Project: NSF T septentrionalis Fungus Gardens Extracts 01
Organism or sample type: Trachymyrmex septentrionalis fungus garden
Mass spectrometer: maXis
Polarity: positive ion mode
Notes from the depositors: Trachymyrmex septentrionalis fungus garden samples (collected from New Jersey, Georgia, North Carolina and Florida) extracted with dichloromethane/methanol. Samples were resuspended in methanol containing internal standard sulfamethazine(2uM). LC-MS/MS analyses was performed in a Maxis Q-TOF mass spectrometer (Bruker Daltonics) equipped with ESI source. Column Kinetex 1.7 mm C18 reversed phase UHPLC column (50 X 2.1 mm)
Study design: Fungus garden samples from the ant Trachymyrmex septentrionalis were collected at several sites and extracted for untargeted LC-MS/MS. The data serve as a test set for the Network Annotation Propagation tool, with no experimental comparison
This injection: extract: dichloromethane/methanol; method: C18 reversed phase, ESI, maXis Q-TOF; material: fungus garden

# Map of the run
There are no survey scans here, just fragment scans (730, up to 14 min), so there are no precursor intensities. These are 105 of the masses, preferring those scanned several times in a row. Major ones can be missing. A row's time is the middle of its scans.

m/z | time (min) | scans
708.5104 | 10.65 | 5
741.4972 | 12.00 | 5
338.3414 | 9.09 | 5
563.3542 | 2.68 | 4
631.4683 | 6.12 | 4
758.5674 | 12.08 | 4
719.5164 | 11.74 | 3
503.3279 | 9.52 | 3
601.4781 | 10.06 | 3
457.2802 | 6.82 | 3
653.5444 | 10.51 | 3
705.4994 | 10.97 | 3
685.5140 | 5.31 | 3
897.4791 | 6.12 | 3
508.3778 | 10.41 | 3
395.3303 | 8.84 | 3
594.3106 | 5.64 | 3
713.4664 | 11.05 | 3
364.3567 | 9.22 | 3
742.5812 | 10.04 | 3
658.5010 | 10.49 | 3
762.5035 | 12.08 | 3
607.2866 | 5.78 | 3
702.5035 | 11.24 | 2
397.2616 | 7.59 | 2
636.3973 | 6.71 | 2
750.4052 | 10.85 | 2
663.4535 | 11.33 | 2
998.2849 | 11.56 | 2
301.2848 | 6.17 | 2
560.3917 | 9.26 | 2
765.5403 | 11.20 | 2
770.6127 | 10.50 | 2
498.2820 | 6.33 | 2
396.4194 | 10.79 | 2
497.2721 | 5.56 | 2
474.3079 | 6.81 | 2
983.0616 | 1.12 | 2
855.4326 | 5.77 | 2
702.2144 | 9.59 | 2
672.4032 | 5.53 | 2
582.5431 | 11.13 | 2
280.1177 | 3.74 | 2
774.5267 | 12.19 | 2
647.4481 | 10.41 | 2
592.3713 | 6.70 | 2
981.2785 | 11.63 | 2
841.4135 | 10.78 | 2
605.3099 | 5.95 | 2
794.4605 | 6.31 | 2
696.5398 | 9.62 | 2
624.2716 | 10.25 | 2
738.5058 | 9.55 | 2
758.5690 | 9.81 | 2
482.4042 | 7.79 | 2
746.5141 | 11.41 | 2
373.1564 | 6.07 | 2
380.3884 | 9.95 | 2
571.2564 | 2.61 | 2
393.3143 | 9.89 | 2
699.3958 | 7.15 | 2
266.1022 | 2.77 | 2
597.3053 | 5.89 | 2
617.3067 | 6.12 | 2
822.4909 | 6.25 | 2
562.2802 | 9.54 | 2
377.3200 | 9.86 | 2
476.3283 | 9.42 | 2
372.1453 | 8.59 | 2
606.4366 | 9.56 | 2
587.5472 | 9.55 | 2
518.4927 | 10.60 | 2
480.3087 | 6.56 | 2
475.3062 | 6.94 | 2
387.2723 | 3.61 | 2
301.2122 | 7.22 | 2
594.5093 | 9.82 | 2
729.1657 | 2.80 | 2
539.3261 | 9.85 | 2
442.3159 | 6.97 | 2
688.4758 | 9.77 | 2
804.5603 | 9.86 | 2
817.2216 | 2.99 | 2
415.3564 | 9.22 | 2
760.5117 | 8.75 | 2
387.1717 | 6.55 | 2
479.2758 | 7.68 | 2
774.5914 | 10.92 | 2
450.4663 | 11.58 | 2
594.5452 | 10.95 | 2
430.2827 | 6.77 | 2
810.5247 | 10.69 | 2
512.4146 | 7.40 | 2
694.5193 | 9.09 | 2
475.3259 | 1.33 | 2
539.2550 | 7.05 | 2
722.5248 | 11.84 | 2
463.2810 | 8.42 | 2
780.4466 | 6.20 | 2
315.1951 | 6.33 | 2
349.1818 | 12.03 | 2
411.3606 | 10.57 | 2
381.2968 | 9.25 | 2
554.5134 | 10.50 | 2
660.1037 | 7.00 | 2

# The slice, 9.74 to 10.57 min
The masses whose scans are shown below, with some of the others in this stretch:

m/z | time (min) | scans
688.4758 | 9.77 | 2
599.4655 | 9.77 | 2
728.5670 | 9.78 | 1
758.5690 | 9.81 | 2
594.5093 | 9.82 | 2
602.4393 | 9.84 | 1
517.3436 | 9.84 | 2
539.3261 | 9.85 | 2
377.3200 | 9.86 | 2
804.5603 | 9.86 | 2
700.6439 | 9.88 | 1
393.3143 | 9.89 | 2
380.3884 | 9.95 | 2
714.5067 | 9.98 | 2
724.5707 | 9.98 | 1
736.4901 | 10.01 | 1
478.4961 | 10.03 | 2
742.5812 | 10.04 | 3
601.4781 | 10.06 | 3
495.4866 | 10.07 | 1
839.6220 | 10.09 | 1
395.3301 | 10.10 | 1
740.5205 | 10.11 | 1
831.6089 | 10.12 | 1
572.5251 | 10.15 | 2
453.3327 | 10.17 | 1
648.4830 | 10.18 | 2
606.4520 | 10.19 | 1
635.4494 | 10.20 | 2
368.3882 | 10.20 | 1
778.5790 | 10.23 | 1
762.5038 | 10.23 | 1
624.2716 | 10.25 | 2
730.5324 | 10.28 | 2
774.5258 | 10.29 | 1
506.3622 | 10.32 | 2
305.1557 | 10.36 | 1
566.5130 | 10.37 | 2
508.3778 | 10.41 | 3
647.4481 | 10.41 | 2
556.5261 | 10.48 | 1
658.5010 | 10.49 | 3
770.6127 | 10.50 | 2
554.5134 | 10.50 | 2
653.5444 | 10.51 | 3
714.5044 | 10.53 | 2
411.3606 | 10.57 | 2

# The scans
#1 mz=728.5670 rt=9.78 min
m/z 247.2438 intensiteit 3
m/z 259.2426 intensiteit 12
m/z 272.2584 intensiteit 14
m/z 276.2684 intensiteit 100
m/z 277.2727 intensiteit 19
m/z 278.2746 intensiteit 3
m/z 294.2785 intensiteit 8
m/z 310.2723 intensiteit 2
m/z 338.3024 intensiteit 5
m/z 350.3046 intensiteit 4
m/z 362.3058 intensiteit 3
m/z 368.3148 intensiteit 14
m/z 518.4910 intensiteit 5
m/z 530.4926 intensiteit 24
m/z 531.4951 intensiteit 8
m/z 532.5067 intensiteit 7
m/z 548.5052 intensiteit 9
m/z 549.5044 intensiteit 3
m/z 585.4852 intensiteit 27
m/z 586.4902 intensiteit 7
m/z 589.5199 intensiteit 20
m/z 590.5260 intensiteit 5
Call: Lipid HexCer 35:2;O3 (C41H77NO9, [M+H]+); chains and positions are not fixed.
Assigned peaks:
- 259.2426 C19H31+
- 272.2584 C16H34NO2+
- 276.2684 C19H34N+
- 294.2785 C19H36NO+
- 350.3046 C22H40NO2+
- 368.3148 C22H42NO3+
- 518.4910 C34H64NO2+
- 530.4926 C35H64NO2+
- 532.5067 C35H66NO2+
- 548.5052 C35H66NO3+
- 585.4852 C38H65O4+
- 589.5199 C38H69O4+

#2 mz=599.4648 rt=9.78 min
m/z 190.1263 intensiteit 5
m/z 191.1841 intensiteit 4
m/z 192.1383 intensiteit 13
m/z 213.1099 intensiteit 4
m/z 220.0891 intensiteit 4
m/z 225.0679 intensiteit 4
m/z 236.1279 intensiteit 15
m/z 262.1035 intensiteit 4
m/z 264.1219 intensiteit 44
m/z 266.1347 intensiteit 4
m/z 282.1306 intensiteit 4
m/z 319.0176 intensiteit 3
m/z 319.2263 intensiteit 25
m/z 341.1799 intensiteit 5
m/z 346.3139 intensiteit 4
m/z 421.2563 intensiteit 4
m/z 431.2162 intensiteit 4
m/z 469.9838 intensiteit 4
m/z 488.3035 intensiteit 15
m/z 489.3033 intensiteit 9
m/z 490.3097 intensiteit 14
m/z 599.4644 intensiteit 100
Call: Best ion formula, uncertain: C36H64NaO5+. This ion alone may not settle the call.

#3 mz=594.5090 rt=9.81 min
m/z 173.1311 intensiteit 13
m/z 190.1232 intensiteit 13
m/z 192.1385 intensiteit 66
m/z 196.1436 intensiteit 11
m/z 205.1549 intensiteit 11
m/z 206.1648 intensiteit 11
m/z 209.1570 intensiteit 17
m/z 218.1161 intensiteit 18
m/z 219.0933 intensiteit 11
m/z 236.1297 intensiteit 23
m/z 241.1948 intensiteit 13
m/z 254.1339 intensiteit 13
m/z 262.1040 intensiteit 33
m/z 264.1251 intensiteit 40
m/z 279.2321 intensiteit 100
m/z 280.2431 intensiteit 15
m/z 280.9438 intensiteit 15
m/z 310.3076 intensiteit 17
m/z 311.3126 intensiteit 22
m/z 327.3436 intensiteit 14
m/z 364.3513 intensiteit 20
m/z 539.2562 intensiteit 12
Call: Best ion formula, uncertain: C36H68NO5+.

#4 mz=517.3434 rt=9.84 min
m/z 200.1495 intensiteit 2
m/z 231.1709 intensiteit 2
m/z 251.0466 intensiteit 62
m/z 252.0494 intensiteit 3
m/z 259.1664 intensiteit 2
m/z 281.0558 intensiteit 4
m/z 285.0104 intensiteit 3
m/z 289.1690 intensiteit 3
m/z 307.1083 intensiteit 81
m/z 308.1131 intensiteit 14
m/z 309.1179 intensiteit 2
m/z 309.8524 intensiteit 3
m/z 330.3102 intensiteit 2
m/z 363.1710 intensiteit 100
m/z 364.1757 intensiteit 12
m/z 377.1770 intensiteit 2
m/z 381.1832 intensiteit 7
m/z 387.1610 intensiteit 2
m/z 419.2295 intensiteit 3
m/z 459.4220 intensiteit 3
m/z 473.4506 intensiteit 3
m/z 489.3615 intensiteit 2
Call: Likely formula C31H49O4P ([M+H]+, ion C31H50O4P+). Likely class: Organic phosphoric acids and derivatives.
Assigned peaks:
- 251.0466 C12H12O4P+
- 307.1083 C16H20O4P+
- 363.1710 C20H28O4P+
Structure candidates for C31H49O4P [M+H]+, most likely first:
- 0.14 CC(C)OP(=O)(Oc1ccc(C(C)(C)C)cc1C(C)(C)C)Oc1ccc(C(C)(C)C)cc1C(C)(C)C (in silico)
- 0.06 CCCOP(=O)(Oc1ccc(C(C)(C)C)cc1C(C)(C)C)Oc1ccc(C(C)(C)C)cc1C(C)(C)C (in silico)
- 0.80 none of these

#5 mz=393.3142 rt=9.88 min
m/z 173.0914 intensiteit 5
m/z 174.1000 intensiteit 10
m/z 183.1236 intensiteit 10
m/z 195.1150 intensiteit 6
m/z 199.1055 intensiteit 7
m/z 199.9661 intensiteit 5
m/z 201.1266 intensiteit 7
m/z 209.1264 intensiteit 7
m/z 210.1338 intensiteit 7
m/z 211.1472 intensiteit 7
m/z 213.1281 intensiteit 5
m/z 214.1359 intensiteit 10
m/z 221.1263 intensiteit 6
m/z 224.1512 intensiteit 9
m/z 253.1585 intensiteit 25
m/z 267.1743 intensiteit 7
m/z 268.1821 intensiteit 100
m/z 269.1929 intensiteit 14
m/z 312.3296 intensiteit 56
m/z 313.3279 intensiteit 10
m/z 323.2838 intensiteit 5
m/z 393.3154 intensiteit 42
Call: Likely formula C28H40O ([M+H]+, ion C28H41O+). This scan alone may not settle the call.
Assigned peaks:
- 201.1266 C14H17O+
- 211.1472 C16H19+
- 213.1281 C15H17O+
- 214.1359 C15H18O+•
- 253.1585 C18H21O+
- 267.1743 C19H23O+
- 268.1821 C19H24O+•
- 393.3154 C28H41O+ (precursor)
Structure candidates for C28H40O [M+H]+, most likely first:
- 0.22 Ergosta-4,6,8(14),22-tetraen-3-one, CC(C)C(C)C=CC(C)C1CCC2=C3C=CC4=CC(=O)CCC4(C)C3CCC21C
- 0.05 C=C(C=CC(C)C1CCC2C3=CC=C4CCCCC4(C)C3CCC21C)C(C)C=O
- 0.03 CC(C)C(C)C=CC(C)C1C=CC2C3=C(CCC21C)C1(C)CCC(=O)CC1=CC3 (in silico)
- 0.70 none of these

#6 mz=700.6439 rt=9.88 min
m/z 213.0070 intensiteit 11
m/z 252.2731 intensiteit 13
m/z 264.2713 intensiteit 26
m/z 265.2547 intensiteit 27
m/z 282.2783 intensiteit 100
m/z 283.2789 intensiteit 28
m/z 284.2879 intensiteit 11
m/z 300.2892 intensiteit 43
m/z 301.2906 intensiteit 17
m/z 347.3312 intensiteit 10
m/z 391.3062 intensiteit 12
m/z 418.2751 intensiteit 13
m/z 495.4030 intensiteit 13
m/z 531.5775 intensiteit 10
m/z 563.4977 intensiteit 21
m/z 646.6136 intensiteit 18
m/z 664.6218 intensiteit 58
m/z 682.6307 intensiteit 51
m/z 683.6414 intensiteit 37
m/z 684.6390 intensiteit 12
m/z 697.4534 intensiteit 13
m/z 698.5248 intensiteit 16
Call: Composition C42H86NO6+; not identified further.
Assigned peaks:
- 282.2783 C18H36NO+
- 300.2892 C18H38NO2+
- 347.3312 C24H43O+
- 391.3062 C21H43O6+
- 646.6136 C42H80NO3+ loss of 3 H2O
- 664.6218 C42H82NO4+ loss of 2 H2O
- 682.6307 C42H84NO5+ loss of H2O

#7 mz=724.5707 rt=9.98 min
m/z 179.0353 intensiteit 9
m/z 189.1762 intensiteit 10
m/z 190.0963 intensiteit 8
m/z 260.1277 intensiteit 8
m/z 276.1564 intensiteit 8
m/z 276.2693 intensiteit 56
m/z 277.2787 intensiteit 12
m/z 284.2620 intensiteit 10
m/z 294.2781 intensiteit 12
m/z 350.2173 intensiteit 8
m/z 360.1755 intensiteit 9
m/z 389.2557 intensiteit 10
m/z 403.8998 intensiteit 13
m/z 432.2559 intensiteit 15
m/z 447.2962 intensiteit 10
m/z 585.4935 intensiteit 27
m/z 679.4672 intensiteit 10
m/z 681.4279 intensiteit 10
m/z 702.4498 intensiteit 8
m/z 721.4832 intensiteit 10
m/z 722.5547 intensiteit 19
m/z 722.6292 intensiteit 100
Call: Best ion formula, uncertain: C42H78NO8+.

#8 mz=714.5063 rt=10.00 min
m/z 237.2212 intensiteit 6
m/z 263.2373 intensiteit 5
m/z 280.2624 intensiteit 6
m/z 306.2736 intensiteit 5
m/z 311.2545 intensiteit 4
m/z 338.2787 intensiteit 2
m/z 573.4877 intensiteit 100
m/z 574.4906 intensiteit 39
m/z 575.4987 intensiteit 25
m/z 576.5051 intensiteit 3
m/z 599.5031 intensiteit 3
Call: Level 3: PE 34:3 | C39H72NO8P | [M+H]+.
Assigned peaks:
- 237.2212 C16H29O+
- 263.2373 C18H31O+
- 280.2624 C18H34NO+
- 573.4877 C37H65O4+

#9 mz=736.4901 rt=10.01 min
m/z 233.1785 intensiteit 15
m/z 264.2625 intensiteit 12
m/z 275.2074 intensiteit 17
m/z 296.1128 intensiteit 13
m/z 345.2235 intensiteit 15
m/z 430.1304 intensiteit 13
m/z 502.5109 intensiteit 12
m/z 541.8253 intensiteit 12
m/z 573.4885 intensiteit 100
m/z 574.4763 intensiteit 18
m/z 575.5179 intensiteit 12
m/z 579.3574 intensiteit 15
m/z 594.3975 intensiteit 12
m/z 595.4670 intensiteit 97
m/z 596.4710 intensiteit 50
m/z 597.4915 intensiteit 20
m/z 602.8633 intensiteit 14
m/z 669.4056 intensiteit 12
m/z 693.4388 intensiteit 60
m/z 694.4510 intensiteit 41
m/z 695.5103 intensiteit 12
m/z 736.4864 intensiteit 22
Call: Elutes with scan 8, and the two masses fit one molecule, C39H72NO8P, as [M+H]+ there and [M+Na]+ here. Likely the lipid PE 34:3 (C39H72NO8P, [M+Na]+). This ion alone may not settle the call.
Assigned peaks:
- 573.4885 C37H65O4+
- 595.4670 C37H64NaO4+
- 694.4510 C37H68NaO8P+•
- 736.4864 C39H72NNaO8P+ (precursor)

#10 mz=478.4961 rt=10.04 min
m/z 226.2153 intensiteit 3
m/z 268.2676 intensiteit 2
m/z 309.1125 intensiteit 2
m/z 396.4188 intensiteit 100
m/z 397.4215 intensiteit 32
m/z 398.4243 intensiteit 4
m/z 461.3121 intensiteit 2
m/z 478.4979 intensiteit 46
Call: Best ion formula, uncertain: C32H64NO+.
Assigned peaks:
- 396.4188 C26H54NO+ loss of C6H10
- 478.4979 C32H64NO+ (precursor)

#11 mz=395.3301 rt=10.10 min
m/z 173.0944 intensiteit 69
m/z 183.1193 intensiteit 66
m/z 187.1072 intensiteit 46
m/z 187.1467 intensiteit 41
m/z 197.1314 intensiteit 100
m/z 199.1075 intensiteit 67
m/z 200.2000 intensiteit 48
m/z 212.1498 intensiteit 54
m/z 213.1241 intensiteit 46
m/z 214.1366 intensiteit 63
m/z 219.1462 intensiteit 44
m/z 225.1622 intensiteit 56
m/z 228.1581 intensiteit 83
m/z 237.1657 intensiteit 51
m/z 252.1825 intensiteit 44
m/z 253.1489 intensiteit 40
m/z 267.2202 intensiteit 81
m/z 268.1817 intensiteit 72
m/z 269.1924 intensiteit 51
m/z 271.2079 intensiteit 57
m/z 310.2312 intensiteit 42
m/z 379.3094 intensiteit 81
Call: Best ion formula, uncertain: C28H43O+. This scan alone may not settle the call.

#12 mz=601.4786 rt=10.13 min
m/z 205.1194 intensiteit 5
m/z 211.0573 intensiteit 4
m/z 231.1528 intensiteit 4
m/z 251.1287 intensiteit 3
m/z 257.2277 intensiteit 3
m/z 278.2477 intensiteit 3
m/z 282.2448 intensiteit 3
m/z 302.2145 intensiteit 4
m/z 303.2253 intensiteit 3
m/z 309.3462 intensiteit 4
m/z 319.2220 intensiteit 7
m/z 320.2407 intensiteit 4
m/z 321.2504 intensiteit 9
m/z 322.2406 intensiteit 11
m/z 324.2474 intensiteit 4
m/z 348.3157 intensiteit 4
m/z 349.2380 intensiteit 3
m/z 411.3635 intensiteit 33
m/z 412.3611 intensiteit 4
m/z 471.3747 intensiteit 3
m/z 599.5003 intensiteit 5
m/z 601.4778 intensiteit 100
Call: Best ion formula, uncertain: C36H66NaO5+. This ion alone may not settle the call.

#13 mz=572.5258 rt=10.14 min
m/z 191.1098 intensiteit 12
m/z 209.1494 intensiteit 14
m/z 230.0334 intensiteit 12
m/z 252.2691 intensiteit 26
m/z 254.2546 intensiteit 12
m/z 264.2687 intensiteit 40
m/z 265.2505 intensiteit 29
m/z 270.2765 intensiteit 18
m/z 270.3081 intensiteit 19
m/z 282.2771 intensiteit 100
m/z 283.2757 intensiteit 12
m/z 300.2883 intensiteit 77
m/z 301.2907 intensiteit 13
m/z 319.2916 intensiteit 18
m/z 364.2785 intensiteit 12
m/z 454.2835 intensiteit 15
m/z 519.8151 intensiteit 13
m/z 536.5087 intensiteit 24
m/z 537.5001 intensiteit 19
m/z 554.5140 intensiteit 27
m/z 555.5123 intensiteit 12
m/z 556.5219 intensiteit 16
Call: Composition C34H70NO5+; not identified further. This scan alone may not settle the call.

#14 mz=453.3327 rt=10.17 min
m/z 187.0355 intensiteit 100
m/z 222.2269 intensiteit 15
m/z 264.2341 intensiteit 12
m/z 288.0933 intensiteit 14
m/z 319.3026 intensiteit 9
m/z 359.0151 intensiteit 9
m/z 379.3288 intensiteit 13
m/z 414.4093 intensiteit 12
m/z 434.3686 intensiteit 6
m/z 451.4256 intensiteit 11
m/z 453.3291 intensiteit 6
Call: Composition C28H46NaO3+; not identified further. This ion alone may not settle the call.
Assigned peaks:
- 187.0355 C9H8NaO3+
- 453.3291 C28H46NaO3+ (precursor)

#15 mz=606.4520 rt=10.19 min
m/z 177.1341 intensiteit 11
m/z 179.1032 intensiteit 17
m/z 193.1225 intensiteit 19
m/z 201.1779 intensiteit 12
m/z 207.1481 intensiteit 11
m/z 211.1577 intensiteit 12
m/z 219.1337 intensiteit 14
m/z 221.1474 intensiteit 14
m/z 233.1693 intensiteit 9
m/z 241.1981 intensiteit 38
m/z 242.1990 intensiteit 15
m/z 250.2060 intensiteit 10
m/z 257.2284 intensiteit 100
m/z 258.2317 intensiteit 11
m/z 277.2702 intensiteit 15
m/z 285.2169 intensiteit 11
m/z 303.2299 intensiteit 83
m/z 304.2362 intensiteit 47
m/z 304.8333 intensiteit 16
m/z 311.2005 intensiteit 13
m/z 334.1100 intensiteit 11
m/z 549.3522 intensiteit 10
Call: Best ion formula, uncertain: C39H60NO4+. This scan alone may not settle the call.

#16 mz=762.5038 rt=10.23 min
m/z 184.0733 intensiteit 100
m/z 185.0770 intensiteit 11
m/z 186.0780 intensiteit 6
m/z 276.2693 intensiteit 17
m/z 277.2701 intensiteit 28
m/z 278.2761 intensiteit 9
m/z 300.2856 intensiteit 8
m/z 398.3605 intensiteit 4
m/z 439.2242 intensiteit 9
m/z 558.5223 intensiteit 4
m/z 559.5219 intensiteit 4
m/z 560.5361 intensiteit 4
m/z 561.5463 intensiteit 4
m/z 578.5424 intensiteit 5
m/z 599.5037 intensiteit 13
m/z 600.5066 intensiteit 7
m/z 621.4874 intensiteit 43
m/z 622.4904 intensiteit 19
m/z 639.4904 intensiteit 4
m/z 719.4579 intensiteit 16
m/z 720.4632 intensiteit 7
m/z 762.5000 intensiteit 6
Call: Best ion formula, uncertain: C41H74NNaO8P+. Likely class: Glycerophospholipids.
Assigned peaks:
- 276.2693 C19H34N+
- 439.2242 C23H36O6P+
- 599.5037 C39H67O4+
- 762.5000 C41H74NNaO8P+ (precursor)

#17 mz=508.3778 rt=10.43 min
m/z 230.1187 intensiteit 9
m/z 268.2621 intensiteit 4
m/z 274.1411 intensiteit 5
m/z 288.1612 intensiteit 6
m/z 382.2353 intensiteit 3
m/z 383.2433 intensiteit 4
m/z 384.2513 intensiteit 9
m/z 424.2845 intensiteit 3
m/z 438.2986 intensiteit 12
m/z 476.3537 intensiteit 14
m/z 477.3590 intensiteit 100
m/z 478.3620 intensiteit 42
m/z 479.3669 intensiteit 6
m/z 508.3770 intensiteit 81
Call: Best ion formula, uncertain: C33H50NO3+. This ion alone may not settle the call.
Assigned peaks:
- 384.2513 C24H34NO3+
- 438.2986 C28H40NO3+ loss of C5H10
- 476.3537 C32H46NO2+ loss of CH4O
- 477.3590 C32H47NO2+•
- 508.3770 C33H50NO3+ (precursor)

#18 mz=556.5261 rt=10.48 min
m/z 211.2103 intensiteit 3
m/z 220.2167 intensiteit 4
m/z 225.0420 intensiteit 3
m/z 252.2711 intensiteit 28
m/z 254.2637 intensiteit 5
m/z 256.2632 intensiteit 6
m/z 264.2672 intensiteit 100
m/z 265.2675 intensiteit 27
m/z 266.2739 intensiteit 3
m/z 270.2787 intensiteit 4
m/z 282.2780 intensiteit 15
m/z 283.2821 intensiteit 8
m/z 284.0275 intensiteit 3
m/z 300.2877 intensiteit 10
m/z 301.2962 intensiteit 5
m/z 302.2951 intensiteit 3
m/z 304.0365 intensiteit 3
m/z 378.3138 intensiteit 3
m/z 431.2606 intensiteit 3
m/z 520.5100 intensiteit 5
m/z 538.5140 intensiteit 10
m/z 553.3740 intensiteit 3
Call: Likely the lipid Cer 34:0;O3 (C34H69NO4, [M+H]+). This scan alone may not settle the call.
Assigned peaks:
- 256.2632 C16H34NO+
- 264.2672 C18H34N+
- 270.2787 C17H36NO+
- 282.2780 C18H36NO+
- 520.5100 C34H66NO2+ loss of 2 H2O

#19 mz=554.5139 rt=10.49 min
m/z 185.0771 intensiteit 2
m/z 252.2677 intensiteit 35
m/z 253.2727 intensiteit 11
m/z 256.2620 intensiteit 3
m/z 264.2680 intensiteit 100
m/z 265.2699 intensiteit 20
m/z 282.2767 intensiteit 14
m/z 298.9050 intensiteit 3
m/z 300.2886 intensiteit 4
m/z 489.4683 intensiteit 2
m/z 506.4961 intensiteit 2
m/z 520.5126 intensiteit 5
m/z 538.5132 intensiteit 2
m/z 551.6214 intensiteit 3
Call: Likely formula C34H67NO4 ([M+H]+, ion C34H68NO4+).
Assigned peaks:
- 252.2677 C17H34N+
- 264.2680 C18H34N+
- 300.2886 C18H38NO2+

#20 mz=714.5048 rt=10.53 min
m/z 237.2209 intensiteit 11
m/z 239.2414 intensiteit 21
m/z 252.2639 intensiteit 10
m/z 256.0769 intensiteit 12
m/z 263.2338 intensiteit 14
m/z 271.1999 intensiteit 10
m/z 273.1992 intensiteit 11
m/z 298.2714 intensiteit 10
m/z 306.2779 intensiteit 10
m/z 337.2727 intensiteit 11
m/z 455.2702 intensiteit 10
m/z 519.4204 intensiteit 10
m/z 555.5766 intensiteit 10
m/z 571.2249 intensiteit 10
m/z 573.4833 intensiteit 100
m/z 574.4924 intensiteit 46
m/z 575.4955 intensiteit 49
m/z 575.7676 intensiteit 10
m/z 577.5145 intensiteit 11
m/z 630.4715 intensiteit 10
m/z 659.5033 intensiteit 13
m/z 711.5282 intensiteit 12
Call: Lipid: PE 34:3 (C39H72NO8P, [M+H]+). Sum composition; the individual chains are not resolved.
Assigned peaks:
- 237.2209 C16H29O+
- 306.2779 C20H36NO+
- 337.2727 C21H37O3+
- 519.4204 C36H55O2+
- 574.4924 C37H66O4+•
- 659.5033 C37H72O7P+ loss of C2HNO

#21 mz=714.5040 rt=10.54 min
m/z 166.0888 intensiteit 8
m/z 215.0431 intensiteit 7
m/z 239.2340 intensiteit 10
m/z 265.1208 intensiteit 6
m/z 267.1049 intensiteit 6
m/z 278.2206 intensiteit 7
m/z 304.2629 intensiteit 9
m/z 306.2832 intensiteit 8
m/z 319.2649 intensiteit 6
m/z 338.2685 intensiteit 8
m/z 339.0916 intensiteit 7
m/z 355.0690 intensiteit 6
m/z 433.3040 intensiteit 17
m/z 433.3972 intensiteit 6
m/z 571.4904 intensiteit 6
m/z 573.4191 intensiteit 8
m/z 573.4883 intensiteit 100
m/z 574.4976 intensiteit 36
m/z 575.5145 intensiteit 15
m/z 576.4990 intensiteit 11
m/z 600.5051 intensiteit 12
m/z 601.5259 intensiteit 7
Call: phosphatidylethanolamine; PE 34:3; C39H72NO8P; [M+H]+.
Assigned peaks:
- 304.2629 C20H34NO+
- 338.2685 C20H36NO3+
- 573.4883 C37H65O4+
- 574.4976 C33H69NO4P+
- 576.4990 C36H66NO4+

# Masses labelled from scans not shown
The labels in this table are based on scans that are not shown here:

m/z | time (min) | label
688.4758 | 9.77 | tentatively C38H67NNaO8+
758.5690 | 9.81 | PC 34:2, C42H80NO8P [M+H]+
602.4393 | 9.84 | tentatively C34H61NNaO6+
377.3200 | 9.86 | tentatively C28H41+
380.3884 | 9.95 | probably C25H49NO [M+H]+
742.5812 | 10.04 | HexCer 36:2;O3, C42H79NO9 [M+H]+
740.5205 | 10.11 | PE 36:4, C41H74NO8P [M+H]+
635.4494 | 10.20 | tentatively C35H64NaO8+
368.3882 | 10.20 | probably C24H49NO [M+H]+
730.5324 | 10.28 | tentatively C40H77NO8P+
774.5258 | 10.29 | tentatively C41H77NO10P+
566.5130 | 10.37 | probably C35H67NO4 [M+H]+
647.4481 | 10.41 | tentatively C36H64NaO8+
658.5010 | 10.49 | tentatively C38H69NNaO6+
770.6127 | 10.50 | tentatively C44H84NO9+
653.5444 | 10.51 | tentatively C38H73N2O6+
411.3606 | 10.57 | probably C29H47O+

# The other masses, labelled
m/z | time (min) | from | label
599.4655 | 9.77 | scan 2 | tentatively C36H64NaO5+
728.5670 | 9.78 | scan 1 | HexCer 35:2;O3, C41H77NO9 [M+H]+
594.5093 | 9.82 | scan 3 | tentatively C36H68NO5+
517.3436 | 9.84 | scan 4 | probably C31H49O4P [M+H]+
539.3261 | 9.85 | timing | probably [M+Na]+ of the molecule that gives 517.3436 (C31H49O4P)
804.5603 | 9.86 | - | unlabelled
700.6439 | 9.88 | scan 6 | C42H86NO6+
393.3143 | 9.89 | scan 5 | probably C28H40O [M+H]+
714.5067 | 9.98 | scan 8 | PE 34:3, C39H72NO8P [M+H]+
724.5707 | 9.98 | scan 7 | tentatively C42H78NO8+
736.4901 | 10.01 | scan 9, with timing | probably [M+Na]+ of the molecule that gives 714.5067 (PE 34:3)
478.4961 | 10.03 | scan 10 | tentatively C32H64NO+
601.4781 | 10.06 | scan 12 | tentatively C36H66NaO5+
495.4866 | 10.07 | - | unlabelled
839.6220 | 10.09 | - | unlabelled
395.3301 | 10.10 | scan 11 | tentatively C28H43O+
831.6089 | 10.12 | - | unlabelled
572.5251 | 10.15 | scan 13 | probably C34H70NO5+
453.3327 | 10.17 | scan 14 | probably C28H46NaO3+
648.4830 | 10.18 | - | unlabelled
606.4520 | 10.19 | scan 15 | tentatively C39H60NO4+
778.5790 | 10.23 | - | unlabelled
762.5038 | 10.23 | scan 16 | tentatively C41H74NNaO8P+
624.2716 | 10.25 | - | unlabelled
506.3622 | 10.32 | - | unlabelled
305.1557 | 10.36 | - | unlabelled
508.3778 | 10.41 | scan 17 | tentatively C33H50NO3+
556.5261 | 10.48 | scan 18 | likely Cer 34:0;O3, C34H69NO4 [M+H]+
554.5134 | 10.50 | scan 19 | probably C34H67NO4 [M+H]+
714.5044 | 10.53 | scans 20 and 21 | PE 34:3, C39H72NO8P [M+H]+

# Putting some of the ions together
- At 9.84 min, 2 masses probably come from one molecule, C31H49O4P: 517.3436 [M+H]+ and 539.3261 [M+Na]+.
- At 9.98 min, 2 masses probably come from one molecule, PE 34:3 (C39H72NO8P): 714.5067 [M+H]+ and 736.4901 [M+Na]+.